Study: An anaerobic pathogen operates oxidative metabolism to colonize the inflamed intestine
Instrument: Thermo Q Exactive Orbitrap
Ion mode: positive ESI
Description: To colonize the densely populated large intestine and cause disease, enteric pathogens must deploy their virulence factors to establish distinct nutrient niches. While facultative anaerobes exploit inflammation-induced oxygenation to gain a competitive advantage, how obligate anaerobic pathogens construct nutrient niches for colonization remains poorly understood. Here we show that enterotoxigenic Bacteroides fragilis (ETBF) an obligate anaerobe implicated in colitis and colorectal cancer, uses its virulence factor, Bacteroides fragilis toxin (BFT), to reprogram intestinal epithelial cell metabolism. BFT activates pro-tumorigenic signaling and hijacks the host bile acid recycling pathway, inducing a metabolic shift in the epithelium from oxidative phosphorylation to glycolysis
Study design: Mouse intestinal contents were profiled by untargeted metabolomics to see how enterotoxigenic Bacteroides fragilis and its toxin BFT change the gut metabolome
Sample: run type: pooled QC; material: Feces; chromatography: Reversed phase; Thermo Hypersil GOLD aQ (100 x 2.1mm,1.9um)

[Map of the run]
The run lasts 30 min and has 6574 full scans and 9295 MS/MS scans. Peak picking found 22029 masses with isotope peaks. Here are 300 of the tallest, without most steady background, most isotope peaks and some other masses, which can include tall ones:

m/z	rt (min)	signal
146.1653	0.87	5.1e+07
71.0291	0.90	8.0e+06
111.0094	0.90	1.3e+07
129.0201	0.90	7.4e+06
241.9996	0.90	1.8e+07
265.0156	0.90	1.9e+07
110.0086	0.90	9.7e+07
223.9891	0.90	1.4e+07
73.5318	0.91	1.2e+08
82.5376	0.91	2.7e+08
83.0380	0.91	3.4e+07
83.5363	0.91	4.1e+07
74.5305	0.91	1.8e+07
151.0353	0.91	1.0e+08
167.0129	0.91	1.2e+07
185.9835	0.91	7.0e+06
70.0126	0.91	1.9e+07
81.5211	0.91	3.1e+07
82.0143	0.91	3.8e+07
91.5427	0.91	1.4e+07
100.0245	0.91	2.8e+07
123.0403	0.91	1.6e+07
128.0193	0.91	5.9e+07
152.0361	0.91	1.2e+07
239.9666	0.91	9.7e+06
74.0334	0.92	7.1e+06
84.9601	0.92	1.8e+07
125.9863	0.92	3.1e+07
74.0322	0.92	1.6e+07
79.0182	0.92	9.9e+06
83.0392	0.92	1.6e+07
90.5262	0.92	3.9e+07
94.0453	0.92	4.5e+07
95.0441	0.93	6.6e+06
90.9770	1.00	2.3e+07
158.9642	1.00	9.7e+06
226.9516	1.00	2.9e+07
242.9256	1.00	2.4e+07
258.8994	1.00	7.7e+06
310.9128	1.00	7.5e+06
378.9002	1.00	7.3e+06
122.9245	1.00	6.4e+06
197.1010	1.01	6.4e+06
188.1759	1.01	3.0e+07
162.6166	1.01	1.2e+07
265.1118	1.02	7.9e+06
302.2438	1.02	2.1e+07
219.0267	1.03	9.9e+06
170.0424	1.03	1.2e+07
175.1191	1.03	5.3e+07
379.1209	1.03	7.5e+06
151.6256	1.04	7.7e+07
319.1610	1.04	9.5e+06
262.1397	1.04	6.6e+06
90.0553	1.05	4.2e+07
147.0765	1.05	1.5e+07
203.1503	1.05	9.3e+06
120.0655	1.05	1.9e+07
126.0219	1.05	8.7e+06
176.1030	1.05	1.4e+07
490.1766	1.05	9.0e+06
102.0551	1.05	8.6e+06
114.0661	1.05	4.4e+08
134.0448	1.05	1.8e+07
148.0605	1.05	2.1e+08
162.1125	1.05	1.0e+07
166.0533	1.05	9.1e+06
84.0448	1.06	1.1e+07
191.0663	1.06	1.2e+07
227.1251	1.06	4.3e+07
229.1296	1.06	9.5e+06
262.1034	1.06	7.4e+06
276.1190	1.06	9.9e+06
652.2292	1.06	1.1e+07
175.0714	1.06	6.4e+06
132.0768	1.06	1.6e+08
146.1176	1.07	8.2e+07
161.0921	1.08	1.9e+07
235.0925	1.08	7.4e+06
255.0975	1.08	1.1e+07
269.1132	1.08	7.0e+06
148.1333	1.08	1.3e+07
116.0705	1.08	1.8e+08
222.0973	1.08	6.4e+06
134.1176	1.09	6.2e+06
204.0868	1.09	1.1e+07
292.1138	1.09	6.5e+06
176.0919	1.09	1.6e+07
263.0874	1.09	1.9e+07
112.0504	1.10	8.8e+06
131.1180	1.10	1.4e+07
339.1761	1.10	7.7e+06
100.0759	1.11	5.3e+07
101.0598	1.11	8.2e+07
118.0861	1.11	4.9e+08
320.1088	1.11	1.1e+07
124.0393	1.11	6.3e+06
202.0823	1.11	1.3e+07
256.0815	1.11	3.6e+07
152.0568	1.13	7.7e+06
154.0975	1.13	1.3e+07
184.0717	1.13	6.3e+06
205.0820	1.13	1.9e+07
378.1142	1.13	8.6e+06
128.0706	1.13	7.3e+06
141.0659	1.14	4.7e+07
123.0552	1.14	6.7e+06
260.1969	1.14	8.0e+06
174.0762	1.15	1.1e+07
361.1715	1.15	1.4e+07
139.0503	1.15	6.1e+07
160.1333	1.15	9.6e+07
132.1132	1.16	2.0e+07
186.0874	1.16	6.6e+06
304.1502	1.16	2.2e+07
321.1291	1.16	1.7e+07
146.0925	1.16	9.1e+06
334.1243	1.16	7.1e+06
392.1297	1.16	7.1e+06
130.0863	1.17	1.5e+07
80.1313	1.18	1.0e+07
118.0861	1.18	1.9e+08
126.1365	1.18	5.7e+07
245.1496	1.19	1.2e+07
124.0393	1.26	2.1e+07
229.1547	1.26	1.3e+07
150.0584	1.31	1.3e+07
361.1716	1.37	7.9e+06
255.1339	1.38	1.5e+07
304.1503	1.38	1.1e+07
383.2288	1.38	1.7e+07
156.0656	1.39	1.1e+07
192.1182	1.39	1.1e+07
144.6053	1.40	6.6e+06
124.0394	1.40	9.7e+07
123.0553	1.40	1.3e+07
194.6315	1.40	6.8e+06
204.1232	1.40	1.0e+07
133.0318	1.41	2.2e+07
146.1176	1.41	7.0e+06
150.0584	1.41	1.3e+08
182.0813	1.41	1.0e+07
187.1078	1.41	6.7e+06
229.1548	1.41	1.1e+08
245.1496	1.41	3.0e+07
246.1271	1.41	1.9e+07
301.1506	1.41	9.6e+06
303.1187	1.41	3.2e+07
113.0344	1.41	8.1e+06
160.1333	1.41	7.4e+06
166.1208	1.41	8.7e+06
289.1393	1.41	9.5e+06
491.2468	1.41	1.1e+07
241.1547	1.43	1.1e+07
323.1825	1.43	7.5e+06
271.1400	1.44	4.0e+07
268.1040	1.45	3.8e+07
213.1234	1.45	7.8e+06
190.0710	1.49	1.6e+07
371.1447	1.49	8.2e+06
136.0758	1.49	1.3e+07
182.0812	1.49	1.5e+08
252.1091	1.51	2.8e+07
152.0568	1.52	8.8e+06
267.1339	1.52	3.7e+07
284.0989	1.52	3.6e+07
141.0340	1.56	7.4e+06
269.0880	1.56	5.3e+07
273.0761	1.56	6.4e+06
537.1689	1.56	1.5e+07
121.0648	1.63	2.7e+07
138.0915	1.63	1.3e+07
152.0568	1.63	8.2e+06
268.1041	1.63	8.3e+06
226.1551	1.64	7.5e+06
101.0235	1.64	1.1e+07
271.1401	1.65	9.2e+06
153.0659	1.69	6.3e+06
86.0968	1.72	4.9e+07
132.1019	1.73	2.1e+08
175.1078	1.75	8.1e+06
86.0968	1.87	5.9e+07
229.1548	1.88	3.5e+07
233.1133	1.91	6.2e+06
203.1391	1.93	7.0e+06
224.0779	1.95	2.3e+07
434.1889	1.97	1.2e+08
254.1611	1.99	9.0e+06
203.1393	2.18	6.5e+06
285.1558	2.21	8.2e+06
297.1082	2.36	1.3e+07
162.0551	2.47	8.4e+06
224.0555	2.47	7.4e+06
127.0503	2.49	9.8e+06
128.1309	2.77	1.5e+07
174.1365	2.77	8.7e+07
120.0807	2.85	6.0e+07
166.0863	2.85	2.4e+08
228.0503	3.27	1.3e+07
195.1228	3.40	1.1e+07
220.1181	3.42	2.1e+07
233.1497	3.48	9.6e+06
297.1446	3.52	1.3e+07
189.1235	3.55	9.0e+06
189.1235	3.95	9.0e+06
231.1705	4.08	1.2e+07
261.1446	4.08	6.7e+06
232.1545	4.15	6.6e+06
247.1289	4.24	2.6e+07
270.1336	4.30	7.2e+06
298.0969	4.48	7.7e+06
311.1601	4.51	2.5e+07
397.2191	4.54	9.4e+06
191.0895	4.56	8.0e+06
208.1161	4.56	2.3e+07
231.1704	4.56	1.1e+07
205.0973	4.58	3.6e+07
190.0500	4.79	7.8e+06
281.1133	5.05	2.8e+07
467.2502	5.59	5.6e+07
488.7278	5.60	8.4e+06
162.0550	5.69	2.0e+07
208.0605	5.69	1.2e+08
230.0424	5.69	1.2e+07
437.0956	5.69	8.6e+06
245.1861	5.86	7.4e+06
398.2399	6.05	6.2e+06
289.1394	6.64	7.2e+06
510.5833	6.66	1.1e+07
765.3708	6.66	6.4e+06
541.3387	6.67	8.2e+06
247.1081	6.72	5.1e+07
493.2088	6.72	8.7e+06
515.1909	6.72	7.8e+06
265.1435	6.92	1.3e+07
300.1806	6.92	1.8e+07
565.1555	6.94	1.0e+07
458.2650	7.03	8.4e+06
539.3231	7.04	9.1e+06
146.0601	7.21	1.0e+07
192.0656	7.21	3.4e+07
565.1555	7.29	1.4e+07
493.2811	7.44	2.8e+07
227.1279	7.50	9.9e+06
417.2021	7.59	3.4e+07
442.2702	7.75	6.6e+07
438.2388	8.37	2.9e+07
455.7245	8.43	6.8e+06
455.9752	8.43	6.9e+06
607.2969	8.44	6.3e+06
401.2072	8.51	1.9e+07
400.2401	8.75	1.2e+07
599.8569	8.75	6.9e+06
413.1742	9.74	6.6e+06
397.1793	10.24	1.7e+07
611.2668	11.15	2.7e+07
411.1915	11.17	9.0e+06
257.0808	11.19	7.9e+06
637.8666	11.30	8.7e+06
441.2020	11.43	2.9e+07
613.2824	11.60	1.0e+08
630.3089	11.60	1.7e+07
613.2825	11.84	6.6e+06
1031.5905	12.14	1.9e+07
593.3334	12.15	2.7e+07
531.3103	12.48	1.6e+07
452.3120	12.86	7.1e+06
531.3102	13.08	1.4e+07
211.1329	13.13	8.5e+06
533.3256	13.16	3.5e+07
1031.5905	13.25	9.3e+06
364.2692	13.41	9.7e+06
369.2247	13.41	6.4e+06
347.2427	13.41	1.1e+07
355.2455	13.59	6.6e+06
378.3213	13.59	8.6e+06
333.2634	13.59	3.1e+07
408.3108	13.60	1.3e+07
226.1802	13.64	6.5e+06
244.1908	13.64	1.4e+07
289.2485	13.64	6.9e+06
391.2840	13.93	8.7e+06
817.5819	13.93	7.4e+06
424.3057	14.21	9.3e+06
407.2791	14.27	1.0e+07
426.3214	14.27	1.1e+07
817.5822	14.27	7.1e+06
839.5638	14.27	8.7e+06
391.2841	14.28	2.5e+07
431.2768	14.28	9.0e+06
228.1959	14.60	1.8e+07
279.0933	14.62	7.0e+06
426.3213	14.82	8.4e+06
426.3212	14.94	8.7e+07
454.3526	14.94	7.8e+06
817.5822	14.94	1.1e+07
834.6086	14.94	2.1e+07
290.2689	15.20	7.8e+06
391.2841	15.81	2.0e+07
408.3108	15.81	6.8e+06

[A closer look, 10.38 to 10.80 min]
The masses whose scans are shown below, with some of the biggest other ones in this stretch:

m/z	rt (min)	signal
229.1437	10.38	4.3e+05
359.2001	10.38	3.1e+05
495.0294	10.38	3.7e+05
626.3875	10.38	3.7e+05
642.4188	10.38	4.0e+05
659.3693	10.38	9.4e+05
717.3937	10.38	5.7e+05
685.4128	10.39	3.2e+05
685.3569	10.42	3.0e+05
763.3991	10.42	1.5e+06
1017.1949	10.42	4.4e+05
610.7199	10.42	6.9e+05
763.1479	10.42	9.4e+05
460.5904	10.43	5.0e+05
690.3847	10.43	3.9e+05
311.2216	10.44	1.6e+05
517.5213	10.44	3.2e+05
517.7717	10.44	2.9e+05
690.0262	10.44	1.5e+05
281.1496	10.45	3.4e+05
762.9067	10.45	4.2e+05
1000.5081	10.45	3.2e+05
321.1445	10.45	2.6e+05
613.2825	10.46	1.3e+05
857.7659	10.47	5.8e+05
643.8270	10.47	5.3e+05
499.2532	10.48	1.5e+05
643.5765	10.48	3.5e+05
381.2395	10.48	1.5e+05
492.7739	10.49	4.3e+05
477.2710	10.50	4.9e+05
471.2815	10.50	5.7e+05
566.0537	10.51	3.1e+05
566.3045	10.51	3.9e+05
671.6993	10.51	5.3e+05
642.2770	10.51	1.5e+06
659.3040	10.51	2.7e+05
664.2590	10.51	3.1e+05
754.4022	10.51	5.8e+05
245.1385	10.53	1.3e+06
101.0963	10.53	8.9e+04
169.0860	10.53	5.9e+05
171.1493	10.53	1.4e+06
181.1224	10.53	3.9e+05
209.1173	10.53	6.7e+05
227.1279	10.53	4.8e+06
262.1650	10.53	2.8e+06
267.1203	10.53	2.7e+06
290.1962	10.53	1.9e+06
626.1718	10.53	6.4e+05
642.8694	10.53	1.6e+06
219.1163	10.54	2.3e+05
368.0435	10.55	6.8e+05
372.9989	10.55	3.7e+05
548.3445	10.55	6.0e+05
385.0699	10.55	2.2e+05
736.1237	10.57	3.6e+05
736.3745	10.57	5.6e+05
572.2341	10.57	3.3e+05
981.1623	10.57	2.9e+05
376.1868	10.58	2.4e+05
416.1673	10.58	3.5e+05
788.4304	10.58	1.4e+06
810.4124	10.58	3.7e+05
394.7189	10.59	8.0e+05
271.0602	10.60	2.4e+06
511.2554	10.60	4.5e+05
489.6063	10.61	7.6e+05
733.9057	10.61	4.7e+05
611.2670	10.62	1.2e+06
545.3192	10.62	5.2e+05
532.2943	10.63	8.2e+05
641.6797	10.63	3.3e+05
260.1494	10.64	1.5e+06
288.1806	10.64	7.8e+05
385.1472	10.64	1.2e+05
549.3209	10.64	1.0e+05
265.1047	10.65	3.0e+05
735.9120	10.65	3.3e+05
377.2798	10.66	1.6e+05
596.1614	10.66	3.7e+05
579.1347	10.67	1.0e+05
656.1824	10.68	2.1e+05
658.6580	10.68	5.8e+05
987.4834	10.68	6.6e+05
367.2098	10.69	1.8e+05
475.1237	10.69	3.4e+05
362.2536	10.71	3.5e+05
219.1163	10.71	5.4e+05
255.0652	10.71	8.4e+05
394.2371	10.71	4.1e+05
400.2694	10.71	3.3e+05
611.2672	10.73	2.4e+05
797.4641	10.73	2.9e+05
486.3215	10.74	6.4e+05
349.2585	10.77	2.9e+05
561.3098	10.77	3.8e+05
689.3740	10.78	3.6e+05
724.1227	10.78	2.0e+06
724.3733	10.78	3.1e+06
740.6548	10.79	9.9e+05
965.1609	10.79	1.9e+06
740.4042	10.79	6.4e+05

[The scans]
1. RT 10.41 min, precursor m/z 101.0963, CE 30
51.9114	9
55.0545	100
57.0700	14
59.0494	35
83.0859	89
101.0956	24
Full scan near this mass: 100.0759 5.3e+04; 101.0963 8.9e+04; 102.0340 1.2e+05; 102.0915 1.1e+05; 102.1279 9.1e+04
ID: Ion formula C6H13O+; adduct and structure open. Confidence 0.99.
Fragment ions: 55.0545 C4H7+ (C2H6O lost); 57.0700 C4H9+ (C2H4O lost); 59.0494 C3H7O+ (C3H6 lost); 83.0859 C6H11+ (H2O lost); 101.0956 precursor

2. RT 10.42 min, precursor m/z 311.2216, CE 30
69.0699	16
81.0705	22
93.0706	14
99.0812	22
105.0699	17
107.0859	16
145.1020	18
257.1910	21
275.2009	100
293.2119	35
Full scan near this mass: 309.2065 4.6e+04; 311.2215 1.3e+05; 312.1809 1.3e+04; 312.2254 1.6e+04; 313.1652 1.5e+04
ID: Ion formula C18H31O4+; adduct and structure open. Confidence 1.00.
Fragment ions: 69.0699 C5H9+; 81.0705 C6H9+; 93.0706 C7H9+; 99.0812 C6H11O+; 105.0699 C8H9+; 107.0859 C8H11+; 145.1020 C11H13+; 257.1910 C18H25O+ (3 H2O lost); 275.2009 C18H27O2+ (2 H2O lost); 293.2119 C18H29O3+ (H2O lost)

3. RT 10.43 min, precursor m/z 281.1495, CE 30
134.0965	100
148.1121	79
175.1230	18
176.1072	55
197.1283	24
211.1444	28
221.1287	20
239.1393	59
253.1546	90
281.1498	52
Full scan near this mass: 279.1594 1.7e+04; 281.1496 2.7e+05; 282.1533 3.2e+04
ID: Likely formula C14H20N2O4 ([M+H]+, ion C14H21N2O4+). Confidence 0.72. Class: Carboxylic acids and derivatives.
Fragment ions: 134.0965 C9H12N+ (C5H9NO4 lost); 148.1121 C10H14N+ (C4H7NO4 lost); 175.1230 C11H15N2+ (C3H6O4 lost); 176.1072 C11H14NO+ (C3H7NO3 lost); 197.1283 C10H17N2O2+ (C4H4O2 lost); 211.1444 C11H19N2O2+ (C3H2O2 lost); 221.1287 C12H17N2O2+ (C2H4O2 lost); 239.1393 C12H19N2O3+ (C2H2O lost); 253.1546 C13H21N2O3+ (CO lost); 281.1498 precursor
Possible structures for C14H20N2O4 [M+H]+ (probability): CC(=O)NC(CCCCn1c(C)ccc1C=O)C(=O)O (in silico) (0.14); CC(=O)NC1C=CC(CCC(NC(C)=O)C(=O)O)C=C1 (0.09); CC(=O)NC(CCCCn1cccc1C(C)=O)C(=O)O (in silico) (0.04); something else (0.73)

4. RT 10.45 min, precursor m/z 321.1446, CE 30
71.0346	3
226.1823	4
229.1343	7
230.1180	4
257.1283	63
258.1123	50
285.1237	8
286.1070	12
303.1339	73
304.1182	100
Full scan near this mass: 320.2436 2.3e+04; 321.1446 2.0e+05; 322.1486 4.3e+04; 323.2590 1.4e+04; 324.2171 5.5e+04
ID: Ion formula C16H21N2O5+; adduct and structure open. Confidence 1.00.
Fragment ions: 229.1343 C14H17N2O+ (C2H4O4 lost); 230.1180 C14H16NO2+ (C2H5NO3 lost); 257.1283 C15H17N2O2+ (CH2O2 + H2O lost); 258.1123 C15H16NO3+ (CH5NO2 lost); 285.1237 C16H17N2O3+ (2 H2O lost); 286.1070 C16H16NO4+ (H2O + NH3 lost); 303.1339 C16H19N2O4+ (H2O lost); 304.1182 C16H18NO5+ (NH3 lost)

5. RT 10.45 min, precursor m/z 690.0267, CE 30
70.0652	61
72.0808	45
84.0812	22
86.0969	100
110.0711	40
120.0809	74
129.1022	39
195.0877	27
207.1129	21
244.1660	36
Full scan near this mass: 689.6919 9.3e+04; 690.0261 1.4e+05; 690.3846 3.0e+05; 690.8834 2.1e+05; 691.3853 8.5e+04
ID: Fragments with one fitting formula: 129.1022 C6H13N2O+, 120.0809 C8H10N+, 110.0711 C5H8N3+, 86.0969 C5H12N+, 84.0812 C5H10N+, 72.0808 C4H10N+, 70.0652 C4H8N+. Often a marker: 120.0809 (phenylalanine immonium), 110.0711 (histidine immonium), 86.0969 (leucine or isoleucine immonium); isomers are possible. No formula scored well. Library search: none. The spectrum may be mixed.

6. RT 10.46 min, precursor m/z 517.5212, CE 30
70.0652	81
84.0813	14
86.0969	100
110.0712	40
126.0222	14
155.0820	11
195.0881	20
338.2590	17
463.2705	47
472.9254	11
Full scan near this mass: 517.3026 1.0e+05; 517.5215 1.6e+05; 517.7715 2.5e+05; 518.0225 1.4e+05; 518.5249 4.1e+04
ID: Fragments with one fitting formula: 155.0820 C7H11N2O2+, 110.0712 C5H8N3+, 86.0969 C5H12N+, 84.0813 C5H10N+, 70.0652 C4H8N+. Often a marker: 110.0712 (histidine immonium), 86.0969 (leucine or isoleucine immonium), 70.0652 (proline immonium); isomers are possible. No formula scored well. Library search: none. The spectrum may be mixed.

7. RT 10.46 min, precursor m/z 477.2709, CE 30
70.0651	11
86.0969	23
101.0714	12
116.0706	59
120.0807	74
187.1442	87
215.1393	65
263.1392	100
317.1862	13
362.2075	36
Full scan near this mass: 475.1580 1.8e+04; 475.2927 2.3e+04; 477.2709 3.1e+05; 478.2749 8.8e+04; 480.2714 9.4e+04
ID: Likely formula C24H36N4O6 ([M+H]+, ion C24H37N4O6+). Confidence 1.00.
Fragment ions: 70.0651 C4H8N+; 86.0969 C5H12N+; 101.0714 C4H9N2O+; 116.0706 C5H10NO2+; 120.0807 C8H10N+; 187.1442 C9H19N2O2+; 215.1393 C10H19N2O3+; 263.1392 C14H19N2O3+; 317.1862 C18H25N2O3+ (C6H12N2O3 lost); 362.2075 C19H28N3O4+ (C5H9NO2 lost)
Possible structures for C24H36N4O6 [M+H]+ (probability): CCC(C)C(NC(=O)C(N)C(C)O)C(=O)NC(Cc1ccccc1)C(=O)N1CCCC1C(=O)O (in silico) (0.19); CC(C)CC(NC(=O)C(N)C(C)O)C(=O)NC(Cc1ccccc1)C(=O)N1CCCC1C(=O)O (in silico) (0.03); something else (0.78)

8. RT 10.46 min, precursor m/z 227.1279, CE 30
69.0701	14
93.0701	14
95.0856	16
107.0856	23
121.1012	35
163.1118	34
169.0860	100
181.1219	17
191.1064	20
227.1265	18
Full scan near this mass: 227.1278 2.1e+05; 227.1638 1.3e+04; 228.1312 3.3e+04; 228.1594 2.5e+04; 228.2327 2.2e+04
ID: Ion formula C12H19O4+; adduct and structure open. Confidence 1.00.
Fragment ions: 69.0701 C5H9+ (C7H10O4 lost); 93.0701 C7H9+ (C5H10O4 lost); 95.0856 C7H11+ (C5H8O4 lost); 107.0856 C8H11+ (C4H8O4 lost); 121.1012 C9H13+ (C3H6O4 lost); 163.1118 C11H15O+ (CH2O2 + H2O lost); 169.0860 C9H13O3+ (C3H6O lost); 181.1219 C11H17O2+ (CH2O2 lost); 191.1064 C12H15O2+ (2 H2O lost); 227.1265 precursor

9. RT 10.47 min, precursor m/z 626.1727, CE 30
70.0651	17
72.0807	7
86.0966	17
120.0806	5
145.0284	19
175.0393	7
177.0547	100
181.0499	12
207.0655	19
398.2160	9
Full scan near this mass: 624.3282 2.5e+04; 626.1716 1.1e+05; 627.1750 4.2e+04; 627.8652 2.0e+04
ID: Likely formula C27H28O16 ([M+NH4]+, ion C27H32NO16+). Confidence 0.73.
Fragment ions: 145.0284 C9H5O2+; 175.0393 C10H7O3+; 177.0547 C10H9O3+; 181.0499 C9H9O4+; 207.0655 C11H11O4+

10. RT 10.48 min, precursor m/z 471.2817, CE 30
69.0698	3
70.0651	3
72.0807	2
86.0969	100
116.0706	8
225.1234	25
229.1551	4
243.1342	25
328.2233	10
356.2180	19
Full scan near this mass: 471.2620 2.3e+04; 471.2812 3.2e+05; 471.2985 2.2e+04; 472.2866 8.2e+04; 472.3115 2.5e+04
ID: Likely formula C22H38N4O7 ([M+H]+, ion C22H39N4O7+). Confidence 0.98.
Fragment ions: 86.0969 C5H12N+; 116.0706 C5H10NO2+; 225.1234 C11H17N2O3+; 229.1551 C11H21N2O3+; 243.1342 C11H19N2O4+; 328.2233 C16H30N3O4+ (C6H9NO3 lost); 356.2180 C17H30N3O5+ (C5H9NO2 lost)

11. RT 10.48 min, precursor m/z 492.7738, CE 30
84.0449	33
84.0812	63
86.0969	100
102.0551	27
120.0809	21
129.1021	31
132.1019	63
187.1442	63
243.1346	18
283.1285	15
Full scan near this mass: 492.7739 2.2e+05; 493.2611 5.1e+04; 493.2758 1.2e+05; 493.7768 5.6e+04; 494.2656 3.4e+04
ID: Fragments with one fitting formula: 132.1019 C6H14NO2+, 129.1021 C6H13N2O+, 120.0809 C8H10N+, 102.0551 C4H8NO2+, 86.0969 C5H12N+, 84.0812 C5H10N+, 84.0449 C4H6NO+. Often a marker: 120.0809 (phenylalanine immonium), 86.0969 (leucine or isoleucine immonium), 84.0812 (lysine or pipecolate immonium); isomers are possible. No formula scored well. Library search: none.

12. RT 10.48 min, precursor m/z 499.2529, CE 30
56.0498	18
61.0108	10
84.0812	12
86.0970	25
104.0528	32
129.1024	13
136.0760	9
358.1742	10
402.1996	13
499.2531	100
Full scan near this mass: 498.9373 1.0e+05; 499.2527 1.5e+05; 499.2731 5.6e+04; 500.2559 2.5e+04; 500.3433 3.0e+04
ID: Elutes with scan 7, and together they fit one molecule, C24H36N4O6, as [M+H]+ there and [M+Na]+ here. The ion is then C24H36N4NaO6+.
Fragment ions: 56.0498 C3H6N+; 84.0812 C5H10N+; 86.0970 C5H12N+; 129.1024 C6H13N2O+; 136.0760 C8H10NO+; 358.1742 C17H25N3NaO4+ (C7H11NO2 lost); 402.1996 C19H29N3NaO5+ (C5H7NO lost); 499.2531 precursor

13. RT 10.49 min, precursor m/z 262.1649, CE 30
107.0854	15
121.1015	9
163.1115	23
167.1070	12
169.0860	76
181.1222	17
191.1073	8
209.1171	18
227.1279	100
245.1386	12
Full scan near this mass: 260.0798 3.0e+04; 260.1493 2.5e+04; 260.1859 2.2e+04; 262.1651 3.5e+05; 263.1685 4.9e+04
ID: Ion formula C12H24NO5+; adduct and structure open. Confidence 1.00.
Fragment ions: 107.0854 C8H11+; 121.1015 C9H13+; 163.1115 C11H15O+; 167.1070 C10H15O2+; 169.0860 C9H13O3+; 181.1222 C11H17O2+; 191.1073 C12H15O2+; 209.1171 C12H17O3+ (2 H2O + NH3 lost); 227.1279 C12H19O4+ (H2O + NH3 lost); 245.1386 C12H21O5+ (NH3 lost)

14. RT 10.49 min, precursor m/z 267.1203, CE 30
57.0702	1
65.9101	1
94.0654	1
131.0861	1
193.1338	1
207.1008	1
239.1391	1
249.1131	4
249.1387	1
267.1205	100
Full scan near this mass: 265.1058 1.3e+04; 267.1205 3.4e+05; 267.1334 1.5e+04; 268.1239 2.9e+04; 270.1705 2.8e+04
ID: Comes out with scan 13, and together they fit one molecule, C12H20O5, as [M+NH4]+ there and [M+Na]+ here. That would make the ion C12H20NaO5+.

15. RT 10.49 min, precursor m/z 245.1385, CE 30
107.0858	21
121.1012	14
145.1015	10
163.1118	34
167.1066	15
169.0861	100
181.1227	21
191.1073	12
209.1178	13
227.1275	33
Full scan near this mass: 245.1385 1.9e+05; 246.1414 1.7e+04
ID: Comes out with scan 13, and the two masses fit one molecule, C12H20O5, as [M+NH4]+ there and [M+H]+ here. So this ion is probably C12H21O5+.
Fragment ions: 107.0858 C8H11+ (C4H10O5 lost); 121.1012 C9H13+ (C3H8O5 lost); 145.1015 C11H13+; 163.1118 C11H15O+; 167.1066 C10H15O2+ (C2H6O3 lost); 169.0861 C9H13O3+ (C3H8O2 lost); 181.1227 C11H17O2+ (CH2O2 + H2O lost); 191.1073 C12H15O2+ (3 H2O lost); 209.1178 C12H17O3+ (2 H2O lost); 227.1275 C12H19O4+ (H2O lost)

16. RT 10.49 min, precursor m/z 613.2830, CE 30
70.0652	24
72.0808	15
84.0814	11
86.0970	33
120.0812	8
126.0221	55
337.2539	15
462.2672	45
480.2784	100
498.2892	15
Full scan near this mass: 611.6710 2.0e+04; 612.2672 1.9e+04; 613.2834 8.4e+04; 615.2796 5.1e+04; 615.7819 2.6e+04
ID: Likely formula C26H45NO10S2 ([M+NH4]+, ion C26H49N2O10S2+).

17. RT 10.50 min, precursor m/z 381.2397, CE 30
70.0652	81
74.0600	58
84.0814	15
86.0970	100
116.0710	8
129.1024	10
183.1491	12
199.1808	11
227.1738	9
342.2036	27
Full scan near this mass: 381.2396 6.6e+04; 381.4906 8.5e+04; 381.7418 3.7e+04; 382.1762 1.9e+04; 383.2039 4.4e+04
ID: Fragments with one fitting formula: 129.1024 C6H13N2O+, 116.0710 C5H10NO2+, 74.0600 C3H8NO+, 70.0652 C4H8N+. Often a marker: 70.0652 (proline immonium); isomers are possible. No formula scored well. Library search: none. The spectrum may be mixed.

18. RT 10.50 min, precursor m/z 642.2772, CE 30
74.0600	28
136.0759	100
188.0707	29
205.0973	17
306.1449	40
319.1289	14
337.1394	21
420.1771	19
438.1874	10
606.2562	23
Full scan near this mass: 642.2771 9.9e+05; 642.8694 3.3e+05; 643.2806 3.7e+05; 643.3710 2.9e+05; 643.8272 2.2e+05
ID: Likely formula C31H39N5O10 ([M+H]+, ion C31H40N5O10+). Confidence 0.98. Class: Carboxylic acids and derivatives.
Fragment ions: 74.0600 C3H8NO+; 136.0759 C8H10NO+; 188.0707 C11H10NO2+; 205.0973 C11H13N2O2+; 306.1449 C15H20N3O4+; 319.1289 C16H19N2O5+; 337.1394 C16H21N2O6+; 420.1771 C20H26N3O7+; 438.1874 C20H28N3O8+; 606.2562 C31H36N5O8+ (2 H2O lost)
Possible structures for C31H39N5O10 [M+H]+ (probability): CC(O)C(=O)NC(C(=O)NC(Cc1ccc(O)cc1)C(=O)NC(C(=O)NC(Cc1c[nH]c2ccccc12)C(=O)O)C(C)O)C(C)O (in silico) (0.21); something else (0.79)

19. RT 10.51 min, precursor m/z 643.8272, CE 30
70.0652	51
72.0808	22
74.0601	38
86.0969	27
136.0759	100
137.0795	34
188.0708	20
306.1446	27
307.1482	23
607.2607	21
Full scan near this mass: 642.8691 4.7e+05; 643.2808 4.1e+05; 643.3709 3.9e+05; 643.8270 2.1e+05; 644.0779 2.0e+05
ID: Fragments with one fitting formula: 136.0759 C8H10NO+, 86.0969 C5H12N+, 74.0601 C3H8NO+, 72.0808 C4H10N+, 70.0652 C4H8N+. Often a marker: 136.0759 (tyrosine immonium), 86.0969 (leucine or isoleucine immonium), 70.0652 (proline immonium); isomers are possible. No formula scored well. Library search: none. The spectrum may be mixed.

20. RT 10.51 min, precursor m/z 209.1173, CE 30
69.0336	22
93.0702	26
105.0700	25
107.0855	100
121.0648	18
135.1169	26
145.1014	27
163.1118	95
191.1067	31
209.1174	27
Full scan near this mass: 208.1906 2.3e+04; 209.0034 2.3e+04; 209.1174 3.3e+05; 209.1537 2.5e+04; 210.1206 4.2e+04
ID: Comes out with scan 15, and the two masses fit one molecule, C12H20O5, as [M+H]+ there and [M+H-2H2O]+ here. The ion is then C12H17O3+.
Fragment ions: 69.0336 C4H5O+ (C8H12O2 lost); 93.0702 C7H9+ (C5H8O3 lost); 105.0700 C8H9+ (C4H8O3 lost); 107.0855 C8H11+ (C4H6O3 lost); 121.0648 C8H9O+ (C4H8O2 lost); 135.1169 C10H15+ (C2H2O3 lost); 145.1014 C11H13+ (CH2O2 + H2O lost); 163.1118 C11H15O+ (CH2O2 lost); 191.1067 C12H15O2+ (H2O lost); 209.1174 precursor

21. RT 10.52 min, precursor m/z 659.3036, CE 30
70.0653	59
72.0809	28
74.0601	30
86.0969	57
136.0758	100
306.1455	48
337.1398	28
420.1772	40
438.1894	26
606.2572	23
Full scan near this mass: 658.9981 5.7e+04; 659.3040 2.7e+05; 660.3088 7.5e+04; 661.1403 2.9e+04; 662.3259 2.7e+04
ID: Appears at about the same time as scan 18, and together they fit one molecule, C31H39N5O10, as [M+H]+ there and [M+NH4]+ here. That would make the ion C31H43N6O10+.
Fragment ions: 70.0653 C4H8N+; 72.0809 C4H10N+; 74.0601 C3H8NO+; 86.0969 C5H12N+; 136.0758 C8H10NO+; 306.1455 C15H20N3O4+; 337.1398 C16H21N2O6+; 420.1772 C20H26N3O7+; 606.2572 C31H36N5O8+ (2 H2O + NH3 lost)

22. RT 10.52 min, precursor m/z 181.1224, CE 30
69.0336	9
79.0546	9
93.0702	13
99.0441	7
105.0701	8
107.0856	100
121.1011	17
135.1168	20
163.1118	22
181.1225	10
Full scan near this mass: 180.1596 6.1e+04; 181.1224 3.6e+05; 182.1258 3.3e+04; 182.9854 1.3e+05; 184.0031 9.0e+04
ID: Comes out with scan 15, which has this ion among its fragments, so it may be a piece formed before the scan. Without that clue: C11H16O2, [M+H]+: Dihydroactinidiolide or an isomer (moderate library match). CC1(C)CCCC2(C)OC(=O)C=C12. (Organoheterocyclic compounds > Benzofurans).
Fragment ions: 69.0336 C4H5O+ (C7H12O lost); 79.0546 C6H7+ (C5H10O2 lost); 93.0702 C7H9+ (C4H8O2 lost); 105.0701 C8H9+ (C3H8O2 lost); 107.0856 C8H11+ (C3H6O2 lost); 121.1011 C9H13+ (C2H4O2 lost); 135.1168 C10H15+ (CH2O2 lost); 163.1118 C11H15O+ (H2O lost); 181.1225 precursor

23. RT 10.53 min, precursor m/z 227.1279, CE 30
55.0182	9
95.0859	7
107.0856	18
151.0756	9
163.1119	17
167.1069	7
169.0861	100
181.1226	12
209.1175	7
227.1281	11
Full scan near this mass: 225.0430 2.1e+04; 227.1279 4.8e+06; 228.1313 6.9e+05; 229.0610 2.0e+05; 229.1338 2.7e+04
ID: Appears at about the same time as scan 15, and the two masses fit one molecule, C12H20O5, as [M+H]+ there and [M+H-H2O]+ here. So this ion is probably C12H19O4+.
Fragment ions: 55.0182 C3H3O+ (C9H16O3 lost); 95.0859 C7H11+ (C5H8O4 lost); 107.0856 C8H11+ (C4H8O4 lost); 151.0756 C9H11O2+ (C3H8O2 lost); 163.1119 C11H15O+ (CH2O2 + H2O lost); 167.1069 C10H15O2+ (C2H4O2 lost); 169.0861 C9H13O3+ (C3H6O lost); 181.1226 C11H17O2+ (CH2O2 lost); 209.1175 C12H17O3+ (H2O lost); 227.1281 precursor

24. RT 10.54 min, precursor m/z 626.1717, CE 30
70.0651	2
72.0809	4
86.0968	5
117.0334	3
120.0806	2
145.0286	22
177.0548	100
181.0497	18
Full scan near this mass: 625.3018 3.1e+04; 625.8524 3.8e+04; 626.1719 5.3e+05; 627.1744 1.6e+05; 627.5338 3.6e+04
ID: Ion formula C27H32NO16+; adduct and structure open. Confidence 0.99.
Fragment ions: 145.0286 C9H5O2+; 177.0548 C10H9O3+; 181.0497 C9H9O4+

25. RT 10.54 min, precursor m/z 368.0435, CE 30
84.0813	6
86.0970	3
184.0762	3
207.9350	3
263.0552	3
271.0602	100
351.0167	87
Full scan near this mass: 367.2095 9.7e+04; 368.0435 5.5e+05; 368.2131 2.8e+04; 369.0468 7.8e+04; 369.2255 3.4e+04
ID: Likely formula C15H10O8S ([M+NH4]+, ion C15H14NO8S+). Confidence 0.85.
Fragment ions: 271.0602 C15H11O5+ (H3NO3S lost); 351.0167 C15H11O8S+ (NH3 lost)

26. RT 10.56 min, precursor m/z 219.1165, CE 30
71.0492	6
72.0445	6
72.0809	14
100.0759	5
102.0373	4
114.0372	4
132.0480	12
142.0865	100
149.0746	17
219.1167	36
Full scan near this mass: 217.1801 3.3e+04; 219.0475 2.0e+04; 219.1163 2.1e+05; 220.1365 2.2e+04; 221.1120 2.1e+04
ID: Likely formula C9H18N2O2S ([M+H]+, ion C9H19N2O2S+). Confidence 0.98. Class: Carboxylic acids and derivatives.
Fragment ions: 71.0492 C4H7O+ (C5H12N2OS lost); 72.0445 C3H6NO+ (C6H13NOS lost); 72.0809 C4H10N+ (C5H9NO2S lost); 100.0759 C5H10NO+ (C4H9NOS lost); 132.0480 C5H10NOS+ (C4H9NO lost); 142.0865 C7H12NO2+ (C2H7NS lost); 149.0746 C5H13N2OS+ (C4H6O lost); 219.1167 precursor
Possible structures for C9H18N2O2S [M+H]+ (probability): CC(C)C(=O)NCCC(=O)NCCS (in silico) (0.16); N-[3-oxo-3-(2-sulfanylethylamino)propyl]butanamide, CCCC(=O)NCCC(=O)NCCS (0.08); something else (0.76)

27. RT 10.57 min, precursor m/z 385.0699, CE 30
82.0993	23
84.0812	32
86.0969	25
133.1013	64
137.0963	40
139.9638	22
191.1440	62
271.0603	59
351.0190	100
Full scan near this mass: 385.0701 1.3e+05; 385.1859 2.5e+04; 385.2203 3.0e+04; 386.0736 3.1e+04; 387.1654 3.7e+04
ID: Ion formula C15H17N2O8S+; adduct and structure open. This ion alone may not settle the call.

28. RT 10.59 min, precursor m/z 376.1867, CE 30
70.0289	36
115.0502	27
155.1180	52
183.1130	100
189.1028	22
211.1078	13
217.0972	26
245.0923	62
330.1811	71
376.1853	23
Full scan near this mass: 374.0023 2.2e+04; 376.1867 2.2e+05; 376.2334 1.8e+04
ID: Ion formula C19H26N3O5+; adduct and structure open. Confidence 0.99.
Fragment ions: 70.0289 C3H4NO+; 115.0502 C4H7N2O2+; 155.1180 C8H15N2O+; 183.1130 C9H15N2O2+ (C10H11NO3 lost); 189.1028 C11H13N2O+ (C8H13NO4 lost); 211.1078 C10H15N2O3+ (C9H11NO2 lost); 217.0972 C12H13N2O2+ (C7H13NO3 lost); 245.0923 C13H13N2O3+ (C6H13NO2 lost); 330.1811 C18H24N3O3+ (CH2O2 lost); 376.1853 precursor

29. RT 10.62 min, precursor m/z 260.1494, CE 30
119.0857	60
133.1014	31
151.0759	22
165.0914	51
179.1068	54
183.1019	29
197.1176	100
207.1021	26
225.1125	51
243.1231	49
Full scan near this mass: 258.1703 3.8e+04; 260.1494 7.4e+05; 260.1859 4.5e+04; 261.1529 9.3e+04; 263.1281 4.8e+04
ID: Ion formula C12H22NO5+; adduct and structure open. Confidence 1.00.
Fragment ions: 119.0857 C9H11+; 133.1014 C10H13+; 151.0759 C9H11O2+; 165.0914 C10H13O2+; 179.1068 C11H15O2+; 183.1019 C10H15O3+ (C2H7NO2 lost); 197.1176 C11H17O3+ (CH5NO2 lost); 207.1021 C12H15O3+ (2 H2O + NH3 lost); 225.1125 C12H17O4+ (H2O + NH3 lost); 243.1231 C12H19O5+ (NH3 lost)

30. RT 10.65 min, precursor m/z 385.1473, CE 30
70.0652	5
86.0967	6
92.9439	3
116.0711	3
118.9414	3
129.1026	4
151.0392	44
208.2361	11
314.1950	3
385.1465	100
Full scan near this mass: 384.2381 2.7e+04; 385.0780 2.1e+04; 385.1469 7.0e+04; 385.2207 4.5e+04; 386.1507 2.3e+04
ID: Fragments with one fitting formula: 129.1026 C6H13N2O+, 116.0711 C5H10NO2+, 86.0967 C5H12N+, 70.0652 C4H8N+. No formula scored well. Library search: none.

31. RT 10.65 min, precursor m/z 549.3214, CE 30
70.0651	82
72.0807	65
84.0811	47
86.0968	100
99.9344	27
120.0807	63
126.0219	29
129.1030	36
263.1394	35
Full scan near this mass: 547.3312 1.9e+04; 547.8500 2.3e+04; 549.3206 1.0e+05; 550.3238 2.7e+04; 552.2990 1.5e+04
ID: Ion formula probably C26H49N2O8S+. This ion alone may not settle the call. Confidence 0.89.
Fragment ions: 70.0651 C4H8N+; 72.0807 C4H10N+; 84.0811 C5H10N+; 86.0968 C5H12N+; 120.0807 C8H10N+; 126.0219 C2H8NO3S+; 129.1030 C6H13N2O+; 263.1394 C14H19N2O3+

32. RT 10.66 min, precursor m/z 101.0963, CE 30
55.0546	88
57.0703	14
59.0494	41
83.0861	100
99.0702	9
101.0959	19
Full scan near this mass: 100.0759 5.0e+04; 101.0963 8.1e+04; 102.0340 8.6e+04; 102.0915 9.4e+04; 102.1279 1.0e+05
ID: Likely formula C6H12O ([M+H]+, ion C6H13O+). Confidence 0.89.
Fragment ions: 55.0546 C4H7+ (C2H6O lost); 57.0703 C4H9+ (C2H4O lost); 59.0494 C3H7O+ (C3H6 lost); 83.0861 C6H11+ (H2O lost); 101.0959 precursor
Possible structures for C6H12O [M+H]+ (probability): Ethyl isopropyl ketone, CCC(=O)C(C)C (0.12); Methyl isobutyl ketone, CC(=O)CC(C)C (0.03); something else (0.85)

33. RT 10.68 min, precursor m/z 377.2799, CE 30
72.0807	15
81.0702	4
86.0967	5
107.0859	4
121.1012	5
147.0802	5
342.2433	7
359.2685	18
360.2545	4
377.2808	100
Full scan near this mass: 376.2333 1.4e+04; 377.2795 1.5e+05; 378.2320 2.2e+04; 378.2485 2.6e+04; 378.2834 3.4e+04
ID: Likely formula C22H36N2O3 ([M+H]+, ion C22H37N2O3+). Confidence 0.87.
Fragment ions: 72.0807 C4H10N+; 81.0702 C6H9+; 86.0967 C5H12N+; 107.0859 C8H11+; 121.1012 C9H13+; 147.0802 C10H11O+; 342.2433 C22H32NO2+ (H2O + NH3 lost); 360.2545 C22H34NO3+ (NH3 lost); 377.2808 precursor
Possible structures for C22H36N2O3 [M+H]+ (probability): CCC=CC=C1C(=O)C=CC1(O)CCCCCCCC(=O)NCCCCN (in silico) (0.10); something else (0.90)

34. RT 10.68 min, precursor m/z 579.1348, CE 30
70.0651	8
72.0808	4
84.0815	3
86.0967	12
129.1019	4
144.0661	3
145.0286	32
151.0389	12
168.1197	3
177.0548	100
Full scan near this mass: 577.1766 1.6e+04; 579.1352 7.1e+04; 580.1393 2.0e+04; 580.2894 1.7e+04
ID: Fragments with one fitting formula: 86.0967 C5H12N+, 70.0651 C4H8N+. No formula scored well. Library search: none.

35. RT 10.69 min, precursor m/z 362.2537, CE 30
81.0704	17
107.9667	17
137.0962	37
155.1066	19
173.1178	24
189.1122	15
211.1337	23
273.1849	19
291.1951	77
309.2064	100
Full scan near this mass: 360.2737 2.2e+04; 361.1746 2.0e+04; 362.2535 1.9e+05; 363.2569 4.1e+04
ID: Likely formula C18H32O6 ([M+NH4]+, ion C18H36NO6+). Confidence 0.95.
Fragment ions: 81.0704 C6H9+; 137.0962 C9H13O+; 155.1066 C9H15O2+; 173.1178 C9H17O3+ (C9H19NO3 lost); 189.1122 C9H17O4+ (C9H19NO2 lost); 273.1849 C18H25O2+; 291.1951 C18H27O3+; 309.2064 C18H29O4+ (2 H2O + NH3 lost)

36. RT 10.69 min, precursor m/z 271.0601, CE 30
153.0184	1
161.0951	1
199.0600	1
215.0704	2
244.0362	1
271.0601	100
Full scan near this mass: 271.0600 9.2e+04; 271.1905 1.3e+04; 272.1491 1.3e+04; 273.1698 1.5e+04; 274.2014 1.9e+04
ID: Ion formula C15H11O5+; adduct and structure open. Confidence 1.00.
Fragment ions: 153.0184 C7H5O4+ (C8H6O lost); 215.0704 C13H11O3+ (C2O2 lost); 244.0362 C13H8O5+•; 271.0601 precursor

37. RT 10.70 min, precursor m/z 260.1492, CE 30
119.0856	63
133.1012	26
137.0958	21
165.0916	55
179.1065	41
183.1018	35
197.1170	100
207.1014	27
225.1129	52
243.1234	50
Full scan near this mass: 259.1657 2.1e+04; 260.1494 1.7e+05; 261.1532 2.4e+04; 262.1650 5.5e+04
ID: Ion formula C12H22NO5+; adduct and structure open. Confidence 1.00.
Fragment ions: 119.0856 C9H11+; 133.1012 C10H13+; 137.0958 C9H13O+ (C3H9NO4 lost); 165.0916 C10H13O2+; 179.1065 C11H15O2+; 183.1018 C10H15O3+ (C2H7NO2 lost); 197.1170 C11H17O3+ (CH5NO2 lost); 207.1014 C12H15O3+ (2 H2O + NH3 lost); 225.1129 C12H17O4+ (H2O + NH3 lost); 243.1234 C12H19O5+ (NH3 lost)

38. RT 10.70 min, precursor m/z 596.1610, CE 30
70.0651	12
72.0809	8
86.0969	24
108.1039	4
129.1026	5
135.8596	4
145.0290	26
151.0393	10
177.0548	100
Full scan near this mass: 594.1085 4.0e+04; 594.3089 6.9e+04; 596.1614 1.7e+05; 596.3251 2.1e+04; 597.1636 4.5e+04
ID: Ion formula C26H30NO15+; adduct and structure open. Confidence 0.96.
Fragment ions: 145.0290 C9H5O2+; 151.0393 C8H7O3+; 177.0548 C10H9O3+

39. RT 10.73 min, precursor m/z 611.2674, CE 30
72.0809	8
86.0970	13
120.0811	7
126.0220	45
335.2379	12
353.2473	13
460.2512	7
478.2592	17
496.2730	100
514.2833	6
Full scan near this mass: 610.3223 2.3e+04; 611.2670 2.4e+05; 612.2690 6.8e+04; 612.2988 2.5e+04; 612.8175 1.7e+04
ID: Ion formula probably C26H47N2O10S2+. This scan alone may not settle the call.

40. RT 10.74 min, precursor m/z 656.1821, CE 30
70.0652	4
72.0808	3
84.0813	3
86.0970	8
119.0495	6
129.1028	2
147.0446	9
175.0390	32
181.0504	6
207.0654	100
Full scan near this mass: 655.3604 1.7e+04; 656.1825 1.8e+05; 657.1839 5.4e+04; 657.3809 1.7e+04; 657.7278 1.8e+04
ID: Likely formula C28H30O17 ([M+NH4]+, ion C28H34NO17+). Confidence 0.75. Class: Organooxygen compounds.
Fragment ions: 119.0495 C8H7O+; 147.0446 C9H7O2+; 175.0390 C10H7O3+; 181.0504 C9H9O4+; 207.0654 C11H11O4+

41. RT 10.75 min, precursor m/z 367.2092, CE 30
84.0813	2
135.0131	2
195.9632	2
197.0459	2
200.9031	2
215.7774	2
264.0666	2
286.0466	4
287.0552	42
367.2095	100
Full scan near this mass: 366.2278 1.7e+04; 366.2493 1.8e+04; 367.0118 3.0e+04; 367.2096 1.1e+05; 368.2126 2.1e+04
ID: Elutes with scan 35, and together they fit one molecule, C18H32O6, as [M+NH4]+ there and [M+Na]+ here. So this ion is probably C18H32NaO6+.

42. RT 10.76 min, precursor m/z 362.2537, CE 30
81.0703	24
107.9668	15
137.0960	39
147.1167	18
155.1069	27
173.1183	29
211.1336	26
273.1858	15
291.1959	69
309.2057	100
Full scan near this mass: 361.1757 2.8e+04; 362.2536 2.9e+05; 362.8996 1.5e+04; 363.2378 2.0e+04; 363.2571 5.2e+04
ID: Likely formula C18H32O6 ([M+NH4]+, ion C18H36NO6+). Confidence 0.97.
Fragment ions: 81.0703 C6H9+; 137.0960 C9H13O+; 147.1167 C11H15+; 155.1069 C9H15O2+; 173.1183 C9H17O3+ (C9H19NO3 lost); 273.1858 C18H25O2+; 291.1959 C18H27O3+; 309.2057 C18H29O4+ (2 H2O + NH3 lost)

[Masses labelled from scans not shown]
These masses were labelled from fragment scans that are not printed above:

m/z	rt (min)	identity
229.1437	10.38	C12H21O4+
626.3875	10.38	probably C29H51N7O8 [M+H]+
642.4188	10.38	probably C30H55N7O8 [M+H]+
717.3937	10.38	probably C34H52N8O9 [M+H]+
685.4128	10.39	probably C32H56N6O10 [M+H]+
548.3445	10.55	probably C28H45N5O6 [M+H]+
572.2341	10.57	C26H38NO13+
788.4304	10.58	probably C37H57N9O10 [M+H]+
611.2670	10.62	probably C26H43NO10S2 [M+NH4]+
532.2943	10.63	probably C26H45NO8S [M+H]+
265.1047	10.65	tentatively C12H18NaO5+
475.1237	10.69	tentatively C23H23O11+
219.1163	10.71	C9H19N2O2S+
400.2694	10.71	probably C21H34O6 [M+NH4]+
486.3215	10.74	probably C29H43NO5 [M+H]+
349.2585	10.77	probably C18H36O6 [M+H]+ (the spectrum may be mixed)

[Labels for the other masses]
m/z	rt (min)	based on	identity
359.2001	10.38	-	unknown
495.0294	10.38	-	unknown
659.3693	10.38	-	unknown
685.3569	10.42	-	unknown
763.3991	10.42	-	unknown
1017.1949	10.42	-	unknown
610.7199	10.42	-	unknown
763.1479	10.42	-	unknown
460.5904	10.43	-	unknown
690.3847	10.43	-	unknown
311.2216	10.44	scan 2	C18H31O4+
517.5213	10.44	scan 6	unknown
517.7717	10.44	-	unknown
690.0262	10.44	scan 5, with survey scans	probably an isotope peak of 689.6918
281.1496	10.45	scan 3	probably C14H20N2O4 [M+H]+
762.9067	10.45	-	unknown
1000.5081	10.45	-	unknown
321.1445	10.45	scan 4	C16H21N2O5+
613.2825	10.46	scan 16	probably C26H45NO10S2 [M+NH4]+
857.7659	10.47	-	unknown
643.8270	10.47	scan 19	unknown
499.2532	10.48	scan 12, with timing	probably [M+Na]+ of the molecule that gives 477.2710 (C24H36N4O6)
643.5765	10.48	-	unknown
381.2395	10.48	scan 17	unknown
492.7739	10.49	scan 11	unknown
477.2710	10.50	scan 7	probably C24H36N4O6 [M+H]+
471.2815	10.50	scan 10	probably C22H38N4O7 [M+H]+
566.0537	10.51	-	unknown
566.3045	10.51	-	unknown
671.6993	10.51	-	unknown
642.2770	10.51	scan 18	probably C31H39N5O10 [M+H]+
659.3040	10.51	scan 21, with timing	probably [M+NH4]+ of the molecule that gives 642.2770 (C31H39N5O10)
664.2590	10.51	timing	probably [M+Na]+ of the molecule that gives 642.2770 (C31H39N5O10)
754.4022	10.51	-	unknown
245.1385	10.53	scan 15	probably C12H20O5 [M+H]+
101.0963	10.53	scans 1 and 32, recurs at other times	probably C6H12O [M+H]+ (perhaps background, or a peak's tail)
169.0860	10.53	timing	probably an in-source fragment of the molecule that gives 245.1385 (C12H20O5)
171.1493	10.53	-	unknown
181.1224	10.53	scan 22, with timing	tentatively Dihydroactinidiolide or an isomer, C11H16O2 [M+H]+, though it may just be an in-source fragment of the molecule that gives 245.1385 (C12H20O5)
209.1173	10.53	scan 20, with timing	probably [M+H-2H2O]+ of the molecule that gives 245.1385 (C12H20O5)
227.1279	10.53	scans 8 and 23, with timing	probably [M+H-H2O]+ of the molecule that gives 245.1385 (C12H20O5)
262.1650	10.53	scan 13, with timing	probably [M+NH4]+ of the molecule that gives 245.1385 (C12H20O5)
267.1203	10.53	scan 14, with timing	probably [M+Na]+ of the molecule that gives 245.1385 (C12H20O5)
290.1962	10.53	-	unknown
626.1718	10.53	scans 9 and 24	probably C27H28O16 [M+NH4]+
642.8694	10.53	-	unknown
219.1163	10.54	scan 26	probably C9H18N2O2S [M+H]+
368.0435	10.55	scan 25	probably C15H10O8S [M+NH4]+
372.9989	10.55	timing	probably [M+Na]+ of the molecule that gives 368.0435 (C15H10O8S)
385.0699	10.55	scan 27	probably C15H17N2O8S+
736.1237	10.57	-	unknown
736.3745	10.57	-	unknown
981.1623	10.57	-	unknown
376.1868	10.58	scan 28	C19H26N3O5+
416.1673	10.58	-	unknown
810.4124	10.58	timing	probably [M+Na]+ of the molecule that gives 788.4304 (C37H57N9O10)
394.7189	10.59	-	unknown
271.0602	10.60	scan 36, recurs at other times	C15H11O5+ (perhaps background, or a peak's tail)
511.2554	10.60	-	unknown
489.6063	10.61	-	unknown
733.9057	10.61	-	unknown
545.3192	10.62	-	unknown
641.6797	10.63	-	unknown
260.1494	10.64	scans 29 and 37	C12H22NO5+
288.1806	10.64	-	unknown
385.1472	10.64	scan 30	unknown
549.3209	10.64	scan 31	tentatively C26H49N2O8S+
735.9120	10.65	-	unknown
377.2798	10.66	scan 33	probably C22H36N2O3 [M+H]+
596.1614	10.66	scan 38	C26H30NO15+
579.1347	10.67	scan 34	unknown
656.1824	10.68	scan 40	probably C28H30O17 [M+NH4]+
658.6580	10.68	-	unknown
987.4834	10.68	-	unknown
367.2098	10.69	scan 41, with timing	probably [M+Na]+ of the molecule that gives 362.2536 (C18H32O6)
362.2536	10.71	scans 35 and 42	probably C18H32O6 [M+NH4]+
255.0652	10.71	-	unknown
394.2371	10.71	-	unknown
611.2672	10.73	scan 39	tentatively C26H47N2O10S2+
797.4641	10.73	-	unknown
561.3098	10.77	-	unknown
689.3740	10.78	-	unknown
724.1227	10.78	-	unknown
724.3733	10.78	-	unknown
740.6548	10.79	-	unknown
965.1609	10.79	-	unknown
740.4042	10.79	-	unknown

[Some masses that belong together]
- At 10.50 min, 2 masses probably come from one molecule, C24H36N4O6: 477.2710 [M+H]+ and 499.2532 [M+Na]+.
- At 10.51 min, 3 masses probably come from one molecule, C31H39N5O10: 642.2770 [M+H]+, 664.2590 [M+Na]+ and 659.3040 [M+NH4]+.
- At 10.53 min, 6 masses probably come from one molecule, C12H20O5: 245.1385 [M+H]+, 267.1203 [M+Na]+, 262.1650 [M+NH4]+, 227.1279 [M+H-H2O]+, 209.1173 [M+H-2H2O]+ and 169.0860 fragment.
- At 10.55 min, 2 masses probably come from one molecule, C15H10O8S: 368.0435 [M+NH4]+ and 372.9989 [M+Na]+.
- At 10.58 min, 2 masses probably come from one molecule, C37H57N9O10: 788.4304 [M+H]+ and 810.4124 [M+Na]+.
- At 10.71 min, 2 masses probably come from one molecule, C18H32O6: 362.2536 [M+NH4]+ and 367.2098 [M+Na]+.